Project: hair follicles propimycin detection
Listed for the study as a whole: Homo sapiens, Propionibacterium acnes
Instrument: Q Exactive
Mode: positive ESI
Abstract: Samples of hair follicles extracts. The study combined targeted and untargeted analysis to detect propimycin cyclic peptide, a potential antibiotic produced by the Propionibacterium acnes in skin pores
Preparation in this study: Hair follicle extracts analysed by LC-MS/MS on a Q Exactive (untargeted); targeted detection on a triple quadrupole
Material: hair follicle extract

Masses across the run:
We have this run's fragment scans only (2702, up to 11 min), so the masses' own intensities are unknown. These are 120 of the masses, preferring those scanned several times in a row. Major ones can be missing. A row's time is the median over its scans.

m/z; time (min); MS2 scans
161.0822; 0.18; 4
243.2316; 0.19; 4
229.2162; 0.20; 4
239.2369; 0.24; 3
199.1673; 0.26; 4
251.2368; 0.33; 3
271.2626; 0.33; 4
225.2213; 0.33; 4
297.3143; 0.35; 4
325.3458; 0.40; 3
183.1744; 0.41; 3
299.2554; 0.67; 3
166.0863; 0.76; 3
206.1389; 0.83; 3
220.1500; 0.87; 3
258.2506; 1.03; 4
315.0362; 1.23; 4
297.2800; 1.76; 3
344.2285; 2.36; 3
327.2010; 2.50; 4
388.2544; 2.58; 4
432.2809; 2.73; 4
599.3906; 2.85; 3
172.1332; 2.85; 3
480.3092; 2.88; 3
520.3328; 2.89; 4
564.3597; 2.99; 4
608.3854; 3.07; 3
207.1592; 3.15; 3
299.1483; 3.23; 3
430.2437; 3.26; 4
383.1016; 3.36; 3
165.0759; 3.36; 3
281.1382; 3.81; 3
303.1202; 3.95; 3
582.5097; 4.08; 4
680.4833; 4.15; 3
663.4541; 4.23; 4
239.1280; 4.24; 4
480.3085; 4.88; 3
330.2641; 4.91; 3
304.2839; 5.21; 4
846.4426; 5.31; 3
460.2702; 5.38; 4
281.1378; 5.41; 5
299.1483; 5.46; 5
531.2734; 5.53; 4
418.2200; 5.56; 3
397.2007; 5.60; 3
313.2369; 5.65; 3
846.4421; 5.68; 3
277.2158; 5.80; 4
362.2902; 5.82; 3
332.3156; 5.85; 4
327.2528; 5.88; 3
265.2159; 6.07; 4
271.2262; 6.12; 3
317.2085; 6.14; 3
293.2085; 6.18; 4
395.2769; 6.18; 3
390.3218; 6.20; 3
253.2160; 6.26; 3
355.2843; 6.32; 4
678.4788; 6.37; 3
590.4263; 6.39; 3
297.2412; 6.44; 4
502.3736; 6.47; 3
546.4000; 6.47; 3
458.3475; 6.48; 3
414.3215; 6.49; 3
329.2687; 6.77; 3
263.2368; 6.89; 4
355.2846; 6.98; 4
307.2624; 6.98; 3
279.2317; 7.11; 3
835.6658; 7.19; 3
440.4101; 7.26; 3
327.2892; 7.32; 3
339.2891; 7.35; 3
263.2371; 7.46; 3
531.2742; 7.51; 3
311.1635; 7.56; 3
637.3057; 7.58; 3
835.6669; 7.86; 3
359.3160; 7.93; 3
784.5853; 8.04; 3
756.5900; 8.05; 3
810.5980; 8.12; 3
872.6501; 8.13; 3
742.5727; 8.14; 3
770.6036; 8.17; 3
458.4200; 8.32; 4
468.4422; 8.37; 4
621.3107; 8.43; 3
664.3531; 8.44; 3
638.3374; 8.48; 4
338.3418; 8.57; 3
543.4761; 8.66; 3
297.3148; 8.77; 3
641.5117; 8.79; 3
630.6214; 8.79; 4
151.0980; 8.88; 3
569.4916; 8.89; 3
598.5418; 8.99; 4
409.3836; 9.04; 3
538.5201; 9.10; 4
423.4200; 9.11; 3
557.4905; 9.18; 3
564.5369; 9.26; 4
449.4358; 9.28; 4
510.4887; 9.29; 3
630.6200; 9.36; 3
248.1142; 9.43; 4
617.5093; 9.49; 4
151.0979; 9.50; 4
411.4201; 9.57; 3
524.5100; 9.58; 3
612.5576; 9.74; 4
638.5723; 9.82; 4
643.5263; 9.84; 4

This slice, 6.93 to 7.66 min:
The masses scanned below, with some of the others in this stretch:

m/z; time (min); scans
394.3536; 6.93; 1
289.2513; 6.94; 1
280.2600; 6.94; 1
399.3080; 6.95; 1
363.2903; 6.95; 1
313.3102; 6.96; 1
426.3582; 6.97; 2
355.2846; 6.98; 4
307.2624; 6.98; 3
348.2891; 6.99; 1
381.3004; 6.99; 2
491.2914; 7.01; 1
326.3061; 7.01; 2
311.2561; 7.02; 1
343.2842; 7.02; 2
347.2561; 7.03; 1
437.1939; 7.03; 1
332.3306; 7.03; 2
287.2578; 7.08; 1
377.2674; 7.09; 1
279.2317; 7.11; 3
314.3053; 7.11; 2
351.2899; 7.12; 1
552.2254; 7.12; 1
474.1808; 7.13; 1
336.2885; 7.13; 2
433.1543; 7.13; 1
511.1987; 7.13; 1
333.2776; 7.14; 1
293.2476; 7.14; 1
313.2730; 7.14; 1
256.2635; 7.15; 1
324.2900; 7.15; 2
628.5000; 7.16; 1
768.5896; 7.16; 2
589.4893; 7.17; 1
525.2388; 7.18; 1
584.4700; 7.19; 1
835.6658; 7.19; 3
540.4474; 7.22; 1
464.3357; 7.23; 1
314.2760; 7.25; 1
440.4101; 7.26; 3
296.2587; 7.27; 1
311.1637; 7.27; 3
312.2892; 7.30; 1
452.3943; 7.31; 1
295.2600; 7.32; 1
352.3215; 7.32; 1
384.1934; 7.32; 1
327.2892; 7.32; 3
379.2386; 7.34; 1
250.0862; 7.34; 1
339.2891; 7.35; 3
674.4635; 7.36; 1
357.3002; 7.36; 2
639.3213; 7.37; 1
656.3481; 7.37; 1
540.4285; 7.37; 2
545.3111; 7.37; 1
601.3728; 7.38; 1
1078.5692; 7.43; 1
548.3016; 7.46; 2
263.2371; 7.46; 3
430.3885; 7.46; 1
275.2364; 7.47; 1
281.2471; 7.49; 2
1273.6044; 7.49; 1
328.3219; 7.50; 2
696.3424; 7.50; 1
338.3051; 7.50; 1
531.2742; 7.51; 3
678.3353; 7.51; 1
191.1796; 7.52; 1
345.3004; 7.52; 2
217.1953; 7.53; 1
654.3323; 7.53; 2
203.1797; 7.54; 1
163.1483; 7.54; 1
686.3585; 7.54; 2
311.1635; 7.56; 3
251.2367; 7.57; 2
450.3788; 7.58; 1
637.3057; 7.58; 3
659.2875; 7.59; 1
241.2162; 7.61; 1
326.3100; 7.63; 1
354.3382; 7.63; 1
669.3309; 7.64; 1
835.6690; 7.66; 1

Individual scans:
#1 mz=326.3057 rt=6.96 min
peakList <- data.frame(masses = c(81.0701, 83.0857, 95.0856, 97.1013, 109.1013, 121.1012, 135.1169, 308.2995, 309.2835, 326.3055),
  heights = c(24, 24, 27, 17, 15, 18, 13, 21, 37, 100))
The ion is C20H40NO2+. Likely class: Organonitrogen compounds.

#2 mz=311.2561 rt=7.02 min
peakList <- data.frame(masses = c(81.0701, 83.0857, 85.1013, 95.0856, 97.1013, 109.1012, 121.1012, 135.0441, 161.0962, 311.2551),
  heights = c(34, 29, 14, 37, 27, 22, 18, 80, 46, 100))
Small ions: 109.1012 C8H13+, 97.1013 C7H13+, 95.0856 C7H11+, 83.0857 C6H11+, 81.0701 C6H9+.

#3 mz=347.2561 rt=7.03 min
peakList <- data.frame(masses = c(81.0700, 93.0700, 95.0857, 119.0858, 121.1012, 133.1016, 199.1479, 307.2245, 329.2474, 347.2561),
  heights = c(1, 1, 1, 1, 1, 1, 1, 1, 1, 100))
Ion formula probably C22H35O3+.

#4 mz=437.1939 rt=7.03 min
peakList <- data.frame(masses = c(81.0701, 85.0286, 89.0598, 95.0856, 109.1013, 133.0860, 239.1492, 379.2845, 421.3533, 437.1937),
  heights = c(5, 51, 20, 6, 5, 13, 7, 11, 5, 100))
Ion formula probably C24H30NaO6+. This ion alone may not settle the call.

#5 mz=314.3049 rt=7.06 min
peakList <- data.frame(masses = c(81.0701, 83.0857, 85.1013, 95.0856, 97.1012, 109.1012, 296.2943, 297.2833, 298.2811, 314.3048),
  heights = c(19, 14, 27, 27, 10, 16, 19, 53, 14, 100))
[M+H]+, C19H39NO2, C(CCCC)CCCCCCCCCCCC(=O)NCCO, Heptadecanoyl Ethanolamide [level 2] In shorthand, NAE 17:0. Branching and double-bond position are not determined by this spectrum. Compound class: Organic nitrogen compounds / Organonitrogen compounds.

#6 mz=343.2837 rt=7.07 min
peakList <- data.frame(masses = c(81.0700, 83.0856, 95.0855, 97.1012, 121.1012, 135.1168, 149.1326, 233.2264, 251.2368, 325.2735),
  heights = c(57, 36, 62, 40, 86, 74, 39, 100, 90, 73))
Neutral losses: H2O to 325.2735. Small ions: 97.1012 C7H13+, 95.0855 C7H11+, 83.0856 C6H11+, 81.0700 C6H9+.

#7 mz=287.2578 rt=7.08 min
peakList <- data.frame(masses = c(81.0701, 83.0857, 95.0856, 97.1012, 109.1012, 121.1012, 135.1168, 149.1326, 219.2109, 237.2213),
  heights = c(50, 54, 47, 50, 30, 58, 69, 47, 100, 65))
C17H35O3+; most likely C17H34O3 as [M+H]+. No structure assigned.

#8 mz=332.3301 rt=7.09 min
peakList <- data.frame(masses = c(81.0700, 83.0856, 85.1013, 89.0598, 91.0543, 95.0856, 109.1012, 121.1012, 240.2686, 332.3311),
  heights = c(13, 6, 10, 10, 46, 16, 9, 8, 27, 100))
Ion formula probably C23H42N+.
Candidates for C23H42N [M]+, with the chance of each: Benzyl-dimethyl-tetradecylammonium, CCCCCCCCCCCCCC[N+](C)(C)Cc1ccccc1, p=10% | something else, p=90%

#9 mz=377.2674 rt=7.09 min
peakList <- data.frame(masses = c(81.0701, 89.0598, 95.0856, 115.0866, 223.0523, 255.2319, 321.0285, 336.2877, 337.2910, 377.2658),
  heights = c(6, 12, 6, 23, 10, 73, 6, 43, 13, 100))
The ion is C21H38NaO4+. This ion alone may not settle the call.

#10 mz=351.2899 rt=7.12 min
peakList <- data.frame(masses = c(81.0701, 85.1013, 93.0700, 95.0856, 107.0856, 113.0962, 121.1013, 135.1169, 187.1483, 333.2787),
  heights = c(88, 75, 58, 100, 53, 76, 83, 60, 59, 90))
The ion is C22H39O3+.

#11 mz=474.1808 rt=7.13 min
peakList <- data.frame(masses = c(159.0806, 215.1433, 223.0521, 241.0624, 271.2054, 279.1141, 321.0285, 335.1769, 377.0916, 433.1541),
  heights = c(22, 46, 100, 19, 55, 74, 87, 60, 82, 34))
Unassigned.

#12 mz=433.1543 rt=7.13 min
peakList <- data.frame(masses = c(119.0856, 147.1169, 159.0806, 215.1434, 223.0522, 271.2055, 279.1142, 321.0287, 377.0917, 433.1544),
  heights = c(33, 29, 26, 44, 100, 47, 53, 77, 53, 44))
Neutral losses: C4H8 to 377.0917. Small ions: 147.1169 C11H15+, 119.0856 C9H11+.

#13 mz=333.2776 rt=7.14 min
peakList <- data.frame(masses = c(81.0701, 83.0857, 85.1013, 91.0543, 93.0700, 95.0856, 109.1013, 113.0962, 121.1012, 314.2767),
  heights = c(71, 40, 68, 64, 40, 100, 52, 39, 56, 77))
Small ions: 109.1013 C8H13+, 95.0856 C7H11+, 91.0543 C7H7+, 85.1013 C6H13+, 81.0701 C6H9+. Possible markers: 91.0543 (benzyl or tropylium).

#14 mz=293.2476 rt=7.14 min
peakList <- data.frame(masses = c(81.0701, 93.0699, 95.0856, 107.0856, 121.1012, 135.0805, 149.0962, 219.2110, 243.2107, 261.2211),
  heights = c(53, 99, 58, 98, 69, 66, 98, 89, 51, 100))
The ion is C19H33O2+.

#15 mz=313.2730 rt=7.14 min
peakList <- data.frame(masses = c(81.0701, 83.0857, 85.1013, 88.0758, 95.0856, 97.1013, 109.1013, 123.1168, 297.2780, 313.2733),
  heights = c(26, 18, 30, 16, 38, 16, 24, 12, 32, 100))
Tentatively the lipid MG 16:0 (C19H38O4, [M+H-H2O]+).

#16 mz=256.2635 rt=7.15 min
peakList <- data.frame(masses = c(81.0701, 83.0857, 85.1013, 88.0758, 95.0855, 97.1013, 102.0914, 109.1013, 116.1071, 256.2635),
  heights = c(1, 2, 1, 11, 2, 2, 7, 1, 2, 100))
[M+H]+ of C16H33NO. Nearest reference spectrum Palmitamide, CCCCCCCCCCCCCCCC(N)=O; the fit is partial, so an isomer is as likely. Shorthand FA 16:0 amide. Branching and double-bond position are not determined by this spectrum. Belongs to Lipids and lipid-like molecules / Fatty Acyls.

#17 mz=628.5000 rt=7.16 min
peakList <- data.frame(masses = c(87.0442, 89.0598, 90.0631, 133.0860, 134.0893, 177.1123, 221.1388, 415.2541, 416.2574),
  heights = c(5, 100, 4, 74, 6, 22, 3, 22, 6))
C32H70NO10+; most likely C32H66O10 as [M+NH4]+. No structure assigned. Likely class: Organooxygen compounds.
Candidates for C32H66O10 [M+NH4]+, with the chance of each: CCCCCCCCCCCCCCOCCOCCOCCOCCOCCOCCOCCOCCOCCO, p=50% | something else, p=50%

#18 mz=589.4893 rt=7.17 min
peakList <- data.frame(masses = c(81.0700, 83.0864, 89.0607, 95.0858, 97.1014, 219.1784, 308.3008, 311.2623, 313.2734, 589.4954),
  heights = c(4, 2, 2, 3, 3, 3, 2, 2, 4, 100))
Small ions: 97.1014 C7H13+, 95.0858 C7H11+, 83.0864 C6H11+, 81.0700 C6H9+.

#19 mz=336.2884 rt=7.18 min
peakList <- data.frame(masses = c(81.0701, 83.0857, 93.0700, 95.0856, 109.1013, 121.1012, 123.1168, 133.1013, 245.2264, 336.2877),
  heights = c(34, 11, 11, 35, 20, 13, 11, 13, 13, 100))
Comes out with scan 5, and together they fit one molecule, C19H39NO2, as [M+H]+ there and [M+Na]+ here. Neutral losses: C3H9NO2 to 245.2264. Likely Heptadecanoyl Ethanolamide, CCCCCCCCCCCCCCCCC(=O)NCCO or a close isomer (C19H39NO2, [M+Na]+). This ion alone may not settle the call.

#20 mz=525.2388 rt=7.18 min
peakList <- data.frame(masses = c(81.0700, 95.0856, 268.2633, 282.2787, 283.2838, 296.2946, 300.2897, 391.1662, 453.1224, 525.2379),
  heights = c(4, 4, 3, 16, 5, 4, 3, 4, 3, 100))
Small ions: 95.0856 C7H11+, 81.0700 C6H9+.

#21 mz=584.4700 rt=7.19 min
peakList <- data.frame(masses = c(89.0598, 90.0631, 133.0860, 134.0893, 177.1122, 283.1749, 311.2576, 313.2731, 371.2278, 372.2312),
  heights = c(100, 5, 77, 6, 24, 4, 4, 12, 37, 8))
Tentatively CCCCCCCCCCCCCCOCCOCCOCCOCCOCCOCCOCCOCCO or a related isomer (C30H62O9, [M+NH4]+). Likely class: Organooxygen compounds.

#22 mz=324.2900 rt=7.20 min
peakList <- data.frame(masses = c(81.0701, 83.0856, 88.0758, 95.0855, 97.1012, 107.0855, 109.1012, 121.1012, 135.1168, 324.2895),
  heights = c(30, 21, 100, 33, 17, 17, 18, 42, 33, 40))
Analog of FA 16:1 amide of alanine; mass difference -1.9793, +CH2 -O. That gives C20H37NO2 ([M+H]+). Treat the relationship as a lead only.

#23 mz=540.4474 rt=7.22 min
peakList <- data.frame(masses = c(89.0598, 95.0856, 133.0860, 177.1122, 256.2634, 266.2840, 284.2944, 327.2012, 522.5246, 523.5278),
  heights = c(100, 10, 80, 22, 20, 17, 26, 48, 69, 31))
The ion is C28H62NO8+. Likely class: Organooxygen compounds.

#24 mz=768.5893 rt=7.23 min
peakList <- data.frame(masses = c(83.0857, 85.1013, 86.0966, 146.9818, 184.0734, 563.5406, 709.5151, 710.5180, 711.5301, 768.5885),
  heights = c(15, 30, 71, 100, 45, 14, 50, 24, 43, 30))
Neutral losses: C3H9N to 709.5151. C42H84NNaO7P+; most likely C42H84NO7P as [M+Na]+. No structure assigned. Likely class: Glycerophospholipids.

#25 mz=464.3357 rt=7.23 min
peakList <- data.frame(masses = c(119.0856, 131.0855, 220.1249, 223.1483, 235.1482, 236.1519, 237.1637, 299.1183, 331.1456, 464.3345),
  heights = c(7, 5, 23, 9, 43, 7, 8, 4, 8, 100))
Ion formula probably C25H47NNaO5+. This scan alone may not settle the call.

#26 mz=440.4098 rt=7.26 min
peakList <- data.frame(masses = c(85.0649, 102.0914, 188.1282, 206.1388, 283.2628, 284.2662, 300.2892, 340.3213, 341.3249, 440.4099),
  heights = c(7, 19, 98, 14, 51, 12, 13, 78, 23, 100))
C27H54NO3+; most likely C27H53NO3 as [M+H]+. No structure assigned. Likely class: Fatty Acyls.
Candidates for C27H53NO3 [M+H]+, with the chance of each: CCCCCCCCCCCCCCCC(=O)OCCN1C(C)(C)CC(O)CC1(C)C (in silico), p=21% | something else, p=79%

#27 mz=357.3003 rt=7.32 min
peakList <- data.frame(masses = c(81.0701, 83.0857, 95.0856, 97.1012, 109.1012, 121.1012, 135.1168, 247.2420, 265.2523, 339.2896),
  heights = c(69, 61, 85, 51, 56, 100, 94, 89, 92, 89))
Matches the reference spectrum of MG 18:1: C21H40O4, ion [M+H]+.

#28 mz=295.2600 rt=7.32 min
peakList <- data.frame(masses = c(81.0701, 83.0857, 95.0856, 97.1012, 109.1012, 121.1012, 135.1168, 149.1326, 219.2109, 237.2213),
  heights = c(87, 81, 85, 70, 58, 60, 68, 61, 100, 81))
Small ions: 95.0856 C7H11+, 83.0857 C6H11+, 81.0701 C6H9+.

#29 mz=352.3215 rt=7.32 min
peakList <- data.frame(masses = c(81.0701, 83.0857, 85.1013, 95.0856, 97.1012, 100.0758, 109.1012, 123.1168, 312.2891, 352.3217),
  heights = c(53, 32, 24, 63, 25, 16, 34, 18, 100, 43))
C22H42NO2+; most likely C22H41NO2 as [M+H]+. No structure assigned.

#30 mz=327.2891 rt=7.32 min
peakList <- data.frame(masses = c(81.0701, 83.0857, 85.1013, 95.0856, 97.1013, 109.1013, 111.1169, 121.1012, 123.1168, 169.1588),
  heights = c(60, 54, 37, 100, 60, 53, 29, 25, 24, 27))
The ion is C20H39O3+.

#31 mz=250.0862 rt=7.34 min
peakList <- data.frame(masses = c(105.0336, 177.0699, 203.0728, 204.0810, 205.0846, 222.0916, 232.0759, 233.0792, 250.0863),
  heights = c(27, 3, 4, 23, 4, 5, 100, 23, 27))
The ion is C16H12NO2+.

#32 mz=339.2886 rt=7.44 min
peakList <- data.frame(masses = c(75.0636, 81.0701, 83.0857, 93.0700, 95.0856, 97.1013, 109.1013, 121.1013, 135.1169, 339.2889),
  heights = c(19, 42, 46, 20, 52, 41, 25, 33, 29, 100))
Elutes with scan 27, and together they fit one molecule, C21H40O4, as [M+H]+ there and [M+H-H2O]+ here. That would make the ion C21H39O3+.

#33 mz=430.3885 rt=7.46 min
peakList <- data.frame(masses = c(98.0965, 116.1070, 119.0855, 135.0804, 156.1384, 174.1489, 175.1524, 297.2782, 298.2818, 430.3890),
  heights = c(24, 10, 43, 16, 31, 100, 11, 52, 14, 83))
C25H52NO4+; most likely C25H51NO4 as [M+H]+. No structure assigned. Likely class: Fatty Acyls.
Candidates for C25H51NO4 [M+H]+, with the chance of each: CCCCCCCCCCCCCCCC(=O)OC(C)CN(CC(C)O)CC(C)O (in silico), p=19% | something else, p=81%

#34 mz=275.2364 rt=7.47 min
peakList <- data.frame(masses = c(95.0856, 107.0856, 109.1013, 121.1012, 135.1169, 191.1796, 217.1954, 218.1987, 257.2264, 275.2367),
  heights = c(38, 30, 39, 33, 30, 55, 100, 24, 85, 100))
The ion is C19H31O+.

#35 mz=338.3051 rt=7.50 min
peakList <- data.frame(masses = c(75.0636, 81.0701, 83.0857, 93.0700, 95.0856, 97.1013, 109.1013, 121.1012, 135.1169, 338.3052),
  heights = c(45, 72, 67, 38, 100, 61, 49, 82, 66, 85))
The ion is C21H40NO2+.

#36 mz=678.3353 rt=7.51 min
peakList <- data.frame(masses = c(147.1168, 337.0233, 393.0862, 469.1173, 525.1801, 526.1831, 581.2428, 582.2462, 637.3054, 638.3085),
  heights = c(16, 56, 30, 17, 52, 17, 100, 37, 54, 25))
Small ions: 147.1168 C11H15+.

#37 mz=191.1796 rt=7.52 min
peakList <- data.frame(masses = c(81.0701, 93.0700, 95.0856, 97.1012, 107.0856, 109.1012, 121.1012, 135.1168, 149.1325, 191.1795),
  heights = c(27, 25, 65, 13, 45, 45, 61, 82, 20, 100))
The ion is C14H23+.

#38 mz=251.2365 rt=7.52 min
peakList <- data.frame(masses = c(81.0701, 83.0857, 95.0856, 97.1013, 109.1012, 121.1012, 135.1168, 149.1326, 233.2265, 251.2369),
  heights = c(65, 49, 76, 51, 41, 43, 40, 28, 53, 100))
The ion is C17H31O+.

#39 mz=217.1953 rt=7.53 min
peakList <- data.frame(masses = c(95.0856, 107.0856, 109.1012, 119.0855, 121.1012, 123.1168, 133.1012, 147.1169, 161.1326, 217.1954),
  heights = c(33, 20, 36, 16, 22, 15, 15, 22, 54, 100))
The ion is C16H25+.

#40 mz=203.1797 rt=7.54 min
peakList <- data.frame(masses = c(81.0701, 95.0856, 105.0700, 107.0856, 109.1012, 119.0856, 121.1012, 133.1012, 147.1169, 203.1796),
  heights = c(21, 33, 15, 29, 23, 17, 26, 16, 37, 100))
The ion is C15H23+.

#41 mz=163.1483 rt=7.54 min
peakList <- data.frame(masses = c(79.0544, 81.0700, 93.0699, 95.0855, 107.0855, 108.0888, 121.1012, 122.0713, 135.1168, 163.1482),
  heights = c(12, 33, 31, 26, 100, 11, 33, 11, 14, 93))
The ion is C12H19+.

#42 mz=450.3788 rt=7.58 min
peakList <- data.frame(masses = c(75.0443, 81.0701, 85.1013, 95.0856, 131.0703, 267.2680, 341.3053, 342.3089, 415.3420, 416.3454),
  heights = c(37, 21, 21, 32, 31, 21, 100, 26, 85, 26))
C24H52NO6+; most likely C24H48O6 as [M+NH4]+. No structure assigned. Likely class: Glycerolipids.
Candidates for C24H48O6 [M+NH4]+, with the chance of each: 3-(2,3-Dihydroxypropoxy)-2-hydroxypropyl stearate, CCCCCCCCCCCCCCCCCC(=O)OCC(O)COCC(O)CO, p=49% | CCCCCCCCCCCCCCCCCC(=O)OC(CO)COCC(O)CO, p=9% | CC(C)CCCCCCCCCCCCCCC(=O)OCC(O)COCC(O)CO, p=7% | [2-(2,3-dihydroxypropoxy)-3-hydroxypropyl] octadecanoate, CCCCCCCCCCCCCCCCCC(=O)OCC(CO)OCC(O)CO, p=4% | something else, p=31%

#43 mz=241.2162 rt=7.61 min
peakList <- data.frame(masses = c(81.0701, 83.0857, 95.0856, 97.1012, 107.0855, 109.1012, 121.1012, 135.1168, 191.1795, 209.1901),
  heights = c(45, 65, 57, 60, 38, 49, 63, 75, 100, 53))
C15H29O2+; most likely C15H28O2 as [M+H]+. No structure assigned.

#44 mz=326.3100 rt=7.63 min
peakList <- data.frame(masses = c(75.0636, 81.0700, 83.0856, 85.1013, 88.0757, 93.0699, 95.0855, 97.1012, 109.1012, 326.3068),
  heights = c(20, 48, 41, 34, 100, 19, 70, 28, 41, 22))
Small ions: 109.1012 C8H13+, 95.0855 C7H11+, 88.0757 C4H10NO+, 83.0856 C6H11+, 81.0700 C6H9+.

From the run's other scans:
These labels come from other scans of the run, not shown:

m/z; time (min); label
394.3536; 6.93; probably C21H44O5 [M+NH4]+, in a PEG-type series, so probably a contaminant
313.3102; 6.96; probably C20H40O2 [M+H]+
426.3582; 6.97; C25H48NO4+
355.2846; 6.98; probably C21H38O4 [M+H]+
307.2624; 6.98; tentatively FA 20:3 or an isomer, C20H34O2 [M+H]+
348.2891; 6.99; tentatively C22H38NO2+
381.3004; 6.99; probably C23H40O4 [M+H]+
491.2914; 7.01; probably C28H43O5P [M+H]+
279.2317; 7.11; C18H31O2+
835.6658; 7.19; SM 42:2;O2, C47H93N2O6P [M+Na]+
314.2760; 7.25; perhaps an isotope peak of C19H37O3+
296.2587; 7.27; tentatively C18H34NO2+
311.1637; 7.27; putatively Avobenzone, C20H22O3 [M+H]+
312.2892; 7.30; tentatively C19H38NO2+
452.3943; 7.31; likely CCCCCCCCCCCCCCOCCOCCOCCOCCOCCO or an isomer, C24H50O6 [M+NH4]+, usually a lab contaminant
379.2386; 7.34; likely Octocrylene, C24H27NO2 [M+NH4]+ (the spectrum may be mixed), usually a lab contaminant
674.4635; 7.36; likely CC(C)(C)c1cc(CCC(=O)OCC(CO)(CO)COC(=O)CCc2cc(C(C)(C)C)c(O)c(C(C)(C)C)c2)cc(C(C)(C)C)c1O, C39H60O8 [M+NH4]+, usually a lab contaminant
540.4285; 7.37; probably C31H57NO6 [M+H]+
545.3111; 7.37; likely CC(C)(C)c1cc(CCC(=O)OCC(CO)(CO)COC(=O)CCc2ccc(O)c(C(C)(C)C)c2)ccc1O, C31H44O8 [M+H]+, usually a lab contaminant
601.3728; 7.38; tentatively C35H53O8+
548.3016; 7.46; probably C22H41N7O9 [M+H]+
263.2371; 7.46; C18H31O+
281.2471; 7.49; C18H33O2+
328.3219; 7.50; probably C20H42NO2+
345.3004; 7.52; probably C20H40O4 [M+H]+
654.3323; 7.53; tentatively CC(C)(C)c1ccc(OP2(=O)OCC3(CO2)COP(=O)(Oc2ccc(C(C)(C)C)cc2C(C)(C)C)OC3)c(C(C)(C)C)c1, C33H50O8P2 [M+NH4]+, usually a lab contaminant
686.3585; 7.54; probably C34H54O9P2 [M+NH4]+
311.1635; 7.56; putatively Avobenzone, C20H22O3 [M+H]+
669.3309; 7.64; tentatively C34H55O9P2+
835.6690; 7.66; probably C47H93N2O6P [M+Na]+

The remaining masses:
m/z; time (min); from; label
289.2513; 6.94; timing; probably [M+H-H2O]+ of the molecule that gives 307.2624 (tentatively FA 20:3 or an isomer)
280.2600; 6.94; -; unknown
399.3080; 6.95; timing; probably [M+Na]+ of the molecule that gives 394.3536 (C21H44O5), in a PEG-type series, so probably a contaminant
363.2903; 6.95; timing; probably [M+H-H2O]+ of the molecule that gives 381.3004 (C23H40O4)
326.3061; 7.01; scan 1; C20H40NO2+
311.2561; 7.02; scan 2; unknown
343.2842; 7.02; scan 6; unknown
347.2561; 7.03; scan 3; tentatively C22H35O3+
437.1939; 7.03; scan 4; tentatively C24H30NaO6+
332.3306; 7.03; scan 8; tentatively C23H42N+
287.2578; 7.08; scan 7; probably C17H34O3 [M+H]+
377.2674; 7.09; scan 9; probably C21H38NaO4+
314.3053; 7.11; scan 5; putatively Heptadecanoyl Ethanolamide or an isomer, C19H39NO2 [M+H]+
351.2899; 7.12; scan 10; C22H39O3+
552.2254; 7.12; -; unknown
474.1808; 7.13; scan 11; unknown
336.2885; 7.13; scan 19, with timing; probably [M+Na]+ of the molecule that gives 314.3053 (putatively Heptadecanoyl Ethanolamide or an isomer)
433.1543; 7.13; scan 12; unknown
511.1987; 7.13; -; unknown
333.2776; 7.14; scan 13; unknown
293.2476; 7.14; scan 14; C19H33O2+
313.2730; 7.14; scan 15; tentatively MG 16:0, C19H38O4 [M+H-H2O]+
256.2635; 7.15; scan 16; tentatively Palmitamide or an isomer, C16H33NO [M+H]+, usually a lab contaminant
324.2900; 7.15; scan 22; probably C20H37NO2 [M+H]+
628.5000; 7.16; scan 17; probably C32H66O10 [M+NH4]+
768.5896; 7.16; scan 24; probably C42H84NO7P [M+Na]+
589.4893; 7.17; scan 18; unknown
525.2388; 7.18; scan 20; unknown
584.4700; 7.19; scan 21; tentatively CCCCCCCCCCCCCCOCCOCCOCCOCCOCCOCCOCCOCCO or an isomer, C30H62O9 [M+NH4]+, usually a lab contaminant
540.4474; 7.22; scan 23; C28H62NO8+
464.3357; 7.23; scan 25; tentatively C25H47NNaO5+
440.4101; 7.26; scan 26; probably C27H53NO3 [M+H]+
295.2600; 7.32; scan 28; unknown
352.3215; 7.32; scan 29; probably C22H41NO2 [M+H]+
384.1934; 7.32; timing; probably [M+Na]+ of the molecule that gives 379.2386 (likely Octocrylene), usually a lab contaminant
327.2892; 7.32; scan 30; C20H39O3+
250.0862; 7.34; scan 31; C16H12NO2+
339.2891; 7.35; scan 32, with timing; probably [M+H-H2O]+ of the molecule that gives 357.3002 (putatively MG 18:1)
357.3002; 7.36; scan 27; putatively MG 18:1, C21H40O4 [M+H]+
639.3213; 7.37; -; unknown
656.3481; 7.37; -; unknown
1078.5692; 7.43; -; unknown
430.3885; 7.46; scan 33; probably C25H51NO4 [M+H]+
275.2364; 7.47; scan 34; C19H31O+
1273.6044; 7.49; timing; probably [2M+H]+ of the molecule that gives 654.3323 (C33H50O8P2), usually a lab contaminant
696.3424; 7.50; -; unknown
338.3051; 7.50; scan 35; C21H40NO2+
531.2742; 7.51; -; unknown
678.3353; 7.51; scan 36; unknown
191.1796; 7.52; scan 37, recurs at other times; C14H23+ (perhaps background, or a peak's tail)
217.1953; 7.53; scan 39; C16H25+
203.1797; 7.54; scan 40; C15H23+
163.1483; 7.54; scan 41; C12H19+
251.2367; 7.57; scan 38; C17H31O+
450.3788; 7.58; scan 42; probably C24H48O6 [M+NH4]+
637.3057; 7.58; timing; probably [M+H]+ of the molecule that gives 654.3323 (C33H50O8P2), usually a lab contaminant
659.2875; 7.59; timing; probably [M+Na]+ of the molecule that gives 654.3323 (C33H50O8P2), usually a lab contaminant
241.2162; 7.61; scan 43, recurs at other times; probably C15H28O2 [M+H]+ (perhaps background, or a peak's tail)
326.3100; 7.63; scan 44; unknown
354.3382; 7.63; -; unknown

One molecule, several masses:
- At 6.93 min, 2 masses probably come from one molecule, C21H44O5, in a PEG-type series, so probably a contaminant: 394.3536 [M+NH4]+ and 399.3080 [M+Na]+.
- At 6.98 min, 2 masses probably come from one molecule, tentatively FA 20:3 or an isomer (C20H34O2): 307.2624 [M+H]+ and 289.2513 [M+H-H2O]+.
- At 6.99 min, 2 masses probably come from one molecule, C23H40O4: 381.3004 [M+H]+ and 363.2903 [M+H-H2O]+.
- At 7.11 min, 2 masses probably come from one molecule, putatively Heptadecanoyl Ethanolamide or an isomer (C19H39NO2): 314.3053 [M+H]+ and 336.2885 [M+Na]+.
- At 7.34 min, 2 masses probably come from one molecule, likely Octocrylene (C24H27NO2), usually a lab contaminant: 379.2386 [M+NH4]+ and 384.1934 [M+Na]+.
- At 7.36 min, 2 masses probably come from one molecule, putatively MG 18:1 (C21H40O4): 357.3002 [M+H]+ and 339.2891 [M+H-H2O]+.
- At 7.53 min, 4 masses probably come from one molecule, tentatively CC(C)(C)c1ccc(OP2(=O)OCC3(CO2)COP(=O)(Oc2ccc(C(C)(C)C)cc2C(C)(C)C)OC3)c(C(C)(C)C)c1 (C33H50O8P2), usually a lab contaminant: 654.3323 [M+NH4]+, 637.3057 [M+H]+, 659.2875 [M+Na]+ and 1273.6044 [2M+H]+.